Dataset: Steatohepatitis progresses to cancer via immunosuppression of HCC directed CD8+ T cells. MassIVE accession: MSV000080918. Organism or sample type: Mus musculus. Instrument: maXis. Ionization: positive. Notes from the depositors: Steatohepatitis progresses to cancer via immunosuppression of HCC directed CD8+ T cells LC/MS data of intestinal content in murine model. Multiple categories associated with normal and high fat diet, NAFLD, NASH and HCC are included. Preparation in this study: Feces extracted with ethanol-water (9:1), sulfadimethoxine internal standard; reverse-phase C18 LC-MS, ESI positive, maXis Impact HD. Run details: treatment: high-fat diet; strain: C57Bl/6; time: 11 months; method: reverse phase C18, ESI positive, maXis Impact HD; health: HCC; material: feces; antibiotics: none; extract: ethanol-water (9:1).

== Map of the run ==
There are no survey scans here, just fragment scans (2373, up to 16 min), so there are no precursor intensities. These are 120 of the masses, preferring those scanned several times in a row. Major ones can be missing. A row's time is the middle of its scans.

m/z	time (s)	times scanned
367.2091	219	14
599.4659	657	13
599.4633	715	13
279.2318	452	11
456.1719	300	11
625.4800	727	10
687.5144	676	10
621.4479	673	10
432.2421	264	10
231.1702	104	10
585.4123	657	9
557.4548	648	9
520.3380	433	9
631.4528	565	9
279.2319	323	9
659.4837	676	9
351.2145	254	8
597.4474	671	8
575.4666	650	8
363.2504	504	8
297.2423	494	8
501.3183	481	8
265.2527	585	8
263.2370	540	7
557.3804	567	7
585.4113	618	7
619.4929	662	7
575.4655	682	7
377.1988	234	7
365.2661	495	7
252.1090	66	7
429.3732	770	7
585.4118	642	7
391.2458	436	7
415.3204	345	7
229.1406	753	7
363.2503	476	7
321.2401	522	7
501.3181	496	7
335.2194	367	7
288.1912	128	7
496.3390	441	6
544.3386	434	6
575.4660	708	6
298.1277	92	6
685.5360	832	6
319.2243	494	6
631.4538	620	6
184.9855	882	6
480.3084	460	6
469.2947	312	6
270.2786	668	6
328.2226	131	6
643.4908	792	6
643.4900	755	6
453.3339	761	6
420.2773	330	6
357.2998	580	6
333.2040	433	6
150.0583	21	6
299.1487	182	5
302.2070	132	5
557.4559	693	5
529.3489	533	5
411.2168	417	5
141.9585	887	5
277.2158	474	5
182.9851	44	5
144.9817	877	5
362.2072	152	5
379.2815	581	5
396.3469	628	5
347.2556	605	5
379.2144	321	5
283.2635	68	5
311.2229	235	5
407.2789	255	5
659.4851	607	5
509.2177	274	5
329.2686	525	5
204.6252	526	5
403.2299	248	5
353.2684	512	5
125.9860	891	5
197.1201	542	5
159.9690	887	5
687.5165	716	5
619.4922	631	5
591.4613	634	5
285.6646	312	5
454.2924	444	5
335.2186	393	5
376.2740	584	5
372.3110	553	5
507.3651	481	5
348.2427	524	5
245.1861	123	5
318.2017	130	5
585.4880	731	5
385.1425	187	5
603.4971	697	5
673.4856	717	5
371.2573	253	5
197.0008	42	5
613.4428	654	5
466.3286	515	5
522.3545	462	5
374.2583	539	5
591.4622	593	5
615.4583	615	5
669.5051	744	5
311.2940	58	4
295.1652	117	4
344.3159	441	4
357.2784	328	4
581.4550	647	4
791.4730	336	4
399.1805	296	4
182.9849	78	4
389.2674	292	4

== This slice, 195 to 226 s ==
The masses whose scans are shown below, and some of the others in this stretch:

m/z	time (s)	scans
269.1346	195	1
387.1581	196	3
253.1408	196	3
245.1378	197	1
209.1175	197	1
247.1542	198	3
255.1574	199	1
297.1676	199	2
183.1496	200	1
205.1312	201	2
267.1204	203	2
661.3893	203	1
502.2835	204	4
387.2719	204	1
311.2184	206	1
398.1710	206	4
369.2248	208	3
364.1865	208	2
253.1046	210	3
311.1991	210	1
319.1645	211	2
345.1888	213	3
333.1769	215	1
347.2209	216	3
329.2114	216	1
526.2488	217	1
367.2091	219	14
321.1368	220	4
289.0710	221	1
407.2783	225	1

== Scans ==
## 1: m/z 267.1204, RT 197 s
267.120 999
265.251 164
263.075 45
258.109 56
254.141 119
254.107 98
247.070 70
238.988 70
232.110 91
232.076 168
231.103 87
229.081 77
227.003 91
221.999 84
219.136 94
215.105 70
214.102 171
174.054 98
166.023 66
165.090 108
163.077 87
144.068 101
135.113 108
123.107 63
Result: Ion formula probably C12H20NaO5+. Another ion of the same compound would help confirm this.

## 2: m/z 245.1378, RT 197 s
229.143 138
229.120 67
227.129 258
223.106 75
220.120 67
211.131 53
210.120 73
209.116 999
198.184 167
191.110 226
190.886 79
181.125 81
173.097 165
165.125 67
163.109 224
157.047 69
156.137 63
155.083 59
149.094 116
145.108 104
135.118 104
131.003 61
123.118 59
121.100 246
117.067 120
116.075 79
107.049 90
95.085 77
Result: Ion formula probably C12H21O5+.

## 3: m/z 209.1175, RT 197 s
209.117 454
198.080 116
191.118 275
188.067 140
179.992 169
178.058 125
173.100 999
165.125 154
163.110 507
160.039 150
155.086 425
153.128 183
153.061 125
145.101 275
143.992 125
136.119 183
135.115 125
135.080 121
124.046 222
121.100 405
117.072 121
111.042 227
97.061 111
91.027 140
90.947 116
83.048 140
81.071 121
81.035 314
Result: Ion formula probably C12H17O3+. This scan alone may not settle the call.

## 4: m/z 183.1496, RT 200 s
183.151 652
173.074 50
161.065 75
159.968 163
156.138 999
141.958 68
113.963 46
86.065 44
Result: Losses from the precursor: HCN to 156.138. Small ions: 156.138 C9H18NO+. No formula scored well. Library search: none.

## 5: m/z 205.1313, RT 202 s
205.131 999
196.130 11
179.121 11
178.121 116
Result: Ion formula probably C10H18N2NaO+. This scan alone may not settle the call.

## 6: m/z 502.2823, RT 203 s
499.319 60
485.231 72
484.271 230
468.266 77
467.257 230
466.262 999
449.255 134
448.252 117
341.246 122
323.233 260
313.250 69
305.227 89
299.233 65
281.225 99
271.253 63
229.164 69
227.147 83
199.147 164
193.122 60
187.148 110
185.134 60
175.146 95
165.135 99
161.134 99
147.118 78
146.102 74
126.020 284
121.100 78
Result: Ion formula probably C25H44NO7S+. This scan alone may not settle the call.
Fragment ions: 147.118: C11H15+; 187.148: C14H19+; 193.122: C12H17O2+; 227.147: C13H23OS+; 448.252: C25H38NO4S+; 449.255: C22H41O7S+; 466.262: C25H40NO5S+; 484.271: C25H42NO6S+
Candidates for C25H43NO7S [M+H]+, with the chance of each: 0.16 CC(CC(=O)NCCS(=O)(=O)O)C1CCC2C3C(O)CC4CC(O)CCC4(C)C3CC(O)C12C; 0.05 CC12CCC(O)CC1CC(O)C1C2CC(O)C2(C)C(CCCC(=O)NCCS(=O)(=O)O)CCC12; 0.79 none of these

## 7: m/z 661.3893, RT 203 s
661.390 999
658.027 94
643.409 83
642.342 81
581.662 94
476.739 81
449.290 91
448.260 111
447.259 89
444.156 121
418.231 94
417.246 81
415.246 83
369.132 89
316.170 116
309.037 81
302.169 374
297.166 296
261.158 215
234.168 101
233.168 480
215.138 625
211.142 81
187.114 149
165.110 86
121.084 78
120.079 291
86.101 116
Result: Likely formula C33H52N6O8 ([M+H]+, ion C33H53N6O8+). Class: Polypeptides. This scan alone may not settle the call.
Fragment ions: 211.142: C9H17N5O+•; 215.138: C10H19N2O3+; 261.158: C13H19N5O+•; 302.169: C11H22N6O4+•; 417.246: C17H33N6O6+; 447.259: C23H35N4O5+; 448.260: C29H36O4+•; 661.390: C33H53N6O8+ (precursor)
Candidates for C33H52N6O8 [M+H]+, with the chance of each: 0.07 CC(C)CC(NC(=O)C(N)Cc1ccccc1)C(=O)NC(C(=O)NC(CO)C(=O)N1CCCC1C(=O)NC(C(=O)O)C(C)C)C(C)C (in silico); 0.04 CCC(C)C(NC(=O)C(N)Cc1ccccc1)C(=O)NC(C(=O)NC(CO)C(=O)N1CCCC1C(=O)NC(C(=O)O)C(C)C)C(C)C (in silico); 0.89 none of these

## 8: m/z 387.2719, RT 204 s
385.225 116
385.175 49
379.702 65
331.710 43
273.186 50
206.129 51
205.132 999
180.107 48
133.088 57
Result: The ion is C20H36N4NaO2+. This scan alone may not settle the call.
Fragment ions: 205.132: C12H17N2O+

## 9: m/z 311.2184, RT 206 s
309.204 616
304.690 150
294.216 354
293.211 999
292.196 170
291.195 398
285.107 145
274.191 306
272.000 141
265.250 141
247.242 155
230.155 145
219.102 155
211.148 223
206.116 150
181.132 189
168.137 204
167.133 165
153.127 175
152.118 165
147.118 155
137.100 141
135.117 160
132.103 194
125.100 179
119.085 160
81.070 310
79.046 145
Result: Small ions: 152.118 C8H14N3+, 81.070 C6H9+. No formula scored well. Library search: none.

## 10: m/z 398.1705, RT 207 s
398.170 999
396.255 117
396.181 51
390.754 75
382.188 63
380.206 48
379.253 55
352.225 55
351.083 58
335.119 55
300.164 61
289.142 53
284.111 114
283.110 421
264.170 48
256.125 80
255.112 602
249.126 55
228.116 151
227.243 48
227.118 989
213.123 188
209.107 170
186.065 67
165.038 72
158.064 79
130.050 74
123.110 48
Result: Likely formula C21H23N3O5 ([M+H]+, ion C21H24N3O5+).
Fragment ions: 130.050: C5H8NO3+; 209.107: C14H13N2+; 213.123: C10H17N2O3+; 227.118: C14H15N2O+; 249.126: C18H17O+; 255.112: C15H15N2O2+; 283.110: C19H13N3+•; 398.170: C21H24N3O5+ (precursor)
Candidates for C21H23N3O5 [M+H]+, with the chance of each: 0.21 O=C(Cc1c[nH]c2ccccc12)C(=O)N1CCCC1C(=O)N1CCCC1C(=O)O (in silico); 0.79 none of these

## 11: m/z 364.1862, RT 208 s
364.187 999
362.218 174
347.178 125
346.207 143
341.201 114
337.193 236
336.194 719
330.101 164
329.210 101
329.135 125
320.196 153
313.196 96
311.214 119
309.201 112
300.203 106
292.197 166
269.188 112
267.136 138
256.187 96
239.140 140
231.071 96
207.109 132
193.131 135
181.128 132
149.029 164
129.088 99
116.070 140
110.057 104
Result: The ion is C18H26N3O5+. This scan alone may not settle the call.

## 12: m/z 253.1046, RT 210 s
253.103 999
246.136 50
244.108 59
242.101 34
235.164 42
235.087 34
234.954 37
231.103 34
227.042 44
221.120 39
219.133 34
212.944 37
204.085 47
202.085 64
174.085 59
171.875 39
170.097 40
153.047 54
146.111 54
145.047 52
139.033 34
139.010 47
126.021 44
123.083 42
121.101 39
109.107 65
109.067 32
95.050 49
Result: Ion formula probably C11H18NaO5+. This spectrum alone may not be enough to confirm it.

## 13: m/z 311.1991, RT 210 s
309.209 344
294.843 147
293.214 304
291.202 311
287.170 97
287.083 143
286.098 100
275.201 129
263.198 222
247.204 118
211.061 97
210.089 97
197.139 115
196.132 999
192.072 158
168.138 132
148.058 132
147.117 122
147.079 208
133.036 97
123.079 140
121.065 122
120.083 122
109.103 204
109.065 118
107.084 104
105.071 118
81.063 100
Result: Small ions: 147.117 C11H15+. No formula scored well. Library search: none.

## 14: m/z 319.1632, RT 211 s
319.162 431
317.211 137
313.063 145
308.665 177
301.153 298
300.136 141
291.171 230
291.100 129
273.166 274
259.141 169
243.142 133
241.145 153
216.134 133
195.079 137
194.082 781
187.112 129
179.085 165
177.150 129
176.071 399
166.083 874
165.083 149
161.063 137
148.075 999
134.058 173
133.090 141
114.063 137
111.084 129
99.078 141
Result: Losses from the precursor: H2O to 301.153, C2H4O2 to 259.141. No formula scored well. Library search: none.

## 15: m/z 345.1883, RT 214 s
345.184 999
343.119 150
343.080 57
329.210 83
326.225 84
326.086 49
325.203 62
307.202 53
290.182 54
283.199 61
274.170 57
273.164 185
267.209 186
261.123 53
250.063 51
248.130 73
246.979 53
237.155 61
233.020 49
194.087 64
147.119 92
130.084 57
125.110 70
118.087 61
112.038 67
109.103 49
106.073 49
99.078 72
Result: No formula scored well. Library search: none.

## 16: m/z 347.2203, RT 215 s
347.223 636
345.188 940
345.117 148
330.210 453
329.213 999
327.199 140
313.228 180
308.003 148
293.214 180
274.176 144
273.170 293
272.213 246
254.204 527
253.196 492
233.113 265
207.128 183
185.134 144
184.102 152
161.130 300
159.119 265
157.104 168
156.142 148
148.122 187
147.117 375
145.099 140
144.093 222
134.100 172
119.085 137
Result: The ion is C21H31O4+. This scan alone may not settle the call. Some main peaks are unassigned, so the spectrum may be mixed.

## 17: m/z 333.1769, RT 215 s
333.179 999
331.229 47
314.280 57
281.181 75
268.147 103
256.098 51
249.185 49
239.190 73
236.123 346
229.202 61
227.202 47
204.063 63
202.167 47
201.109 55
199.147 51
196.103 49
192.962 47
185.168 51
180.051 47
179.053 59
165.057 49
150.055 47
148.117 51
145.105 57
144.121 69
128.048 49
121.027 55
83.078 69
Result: Ion formula probably C16H26N2NaO4+. This scan alone may not settle the call.

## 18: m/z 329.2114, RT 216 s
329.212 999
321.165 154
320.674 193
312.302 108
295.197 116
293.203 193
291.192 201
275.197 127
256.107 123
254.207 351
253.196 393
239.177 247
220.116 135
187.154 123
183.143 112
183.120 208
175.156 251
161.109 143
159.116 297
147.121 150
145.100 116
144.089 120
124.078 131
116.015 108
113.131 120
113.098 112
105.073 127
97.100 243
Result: Ion formula probably C21H29O3+. This scan alone may not settle the call. Some main peaks are unassigned, so the spectrum may be mixed.

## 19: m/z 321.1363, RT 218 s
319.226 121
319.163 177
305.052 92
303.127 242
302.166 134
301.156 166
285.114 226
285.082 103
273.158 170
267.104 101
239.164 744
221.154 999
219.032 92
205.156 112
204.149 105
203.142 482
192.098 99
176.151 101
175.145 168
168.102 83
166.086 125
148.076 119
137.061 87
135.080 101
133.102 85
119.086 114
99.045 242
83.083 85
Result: Losses from the precursor: 2 H2O to 285.114, 3 H2O to 267.104. Small ions: 135.080 C9H11O+, 119.086 C9H11+. Ranked ion formulas (unconfirmed): C14H25O6S+ 0.20. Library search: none.

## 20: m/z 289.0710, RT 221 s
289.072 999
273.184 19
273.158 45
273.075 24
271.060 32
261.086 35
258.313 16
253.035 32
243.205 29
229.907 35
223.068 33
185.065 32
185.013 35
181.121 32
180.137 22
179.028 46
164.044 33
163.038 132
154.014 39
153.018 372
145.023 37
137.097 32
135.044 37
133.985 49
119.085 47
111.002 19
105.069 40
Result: Likely formula C15H12O6 ([M+H]+, ion C15H13O6+).
Fragment ions: 105.069: C8H9+; 135.044: C8H7O2+; 153.018: C7H5O4+; 271.060: C15H11O5+; 289.072: C15H13O6+ (precursor)
Candidates for C15H12O6 [M+H]+, with the chance of each: 0.35 Okanin, O=C(C=Cc1ccc(O)c(O)c1)c1ccc(O)c(O)c1O; 0.10 Eriodictyol, O=C1CC(c2ccc(O)c(O)c2)Oc2cc(O)cc(O)c21; 0.06 steppogenin, O=C1CC(c2ccc(O)cc2O)Oc2cc(O)cc(O)c21; 0.05 Isookanin, O=C1CC(c2ccc(O)c(O)c2)Oc2c1ccc(O)c2O; 0.44 none of these

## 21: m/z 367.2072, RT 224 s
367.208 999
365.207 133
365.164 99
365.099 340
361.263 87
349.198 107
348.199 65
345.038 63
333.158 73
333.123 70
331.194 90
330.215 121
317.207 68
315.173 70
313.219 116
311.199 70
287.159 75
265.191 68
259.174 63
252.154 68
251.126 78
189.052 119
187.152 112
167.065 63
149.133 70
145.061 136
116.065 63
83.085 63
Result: Small ions: 149.133 C11H17+, 83.085 C6H11+. No formula scored well. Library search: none.

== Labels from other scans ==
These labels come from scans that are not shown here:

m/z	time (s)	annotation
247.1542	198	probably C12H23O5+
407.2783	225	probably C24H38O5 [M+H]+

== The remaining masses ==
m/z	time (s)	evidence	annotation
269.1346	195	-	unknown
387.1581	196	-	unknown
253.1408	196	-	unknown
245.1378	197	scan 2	tentatively C12H21O5+
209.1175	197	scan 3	tentatively C12H17O3+
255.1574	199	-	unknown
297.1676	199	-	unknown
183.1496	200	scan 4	unknown
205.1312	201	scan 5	tentatively C10H18N2NaO+
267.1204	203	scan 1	tentatively C12H20NaO5+
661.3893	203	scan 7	probably C33H52N6O8 [M+H]+
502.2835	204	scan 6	tentatively C25H44NO7S+
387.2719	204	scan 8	probably C20H36N4NaO2+
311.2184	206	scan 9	unknown
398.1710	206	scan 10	probably C21H23N3O5 [M+H]+
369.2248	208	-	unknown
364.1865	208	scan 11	probably C18H26N3O5+
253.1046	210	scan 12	tentatively C11H18NaO5+
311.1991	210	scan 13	unknown
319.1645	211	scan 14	unknown
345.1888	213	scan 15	unknown
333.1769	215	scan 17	tentatively C16H26N2NaO4+
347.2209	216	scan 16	probably C21H31O4+ (the spectrum may be mixed)
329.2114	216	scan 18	tentatively C21H29O3+ (the spectrum may be mixed)
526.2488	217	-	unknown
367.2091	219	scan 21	unknown
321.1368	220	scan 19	unknown
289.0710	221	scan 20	probably C15H12O6 [M+H]+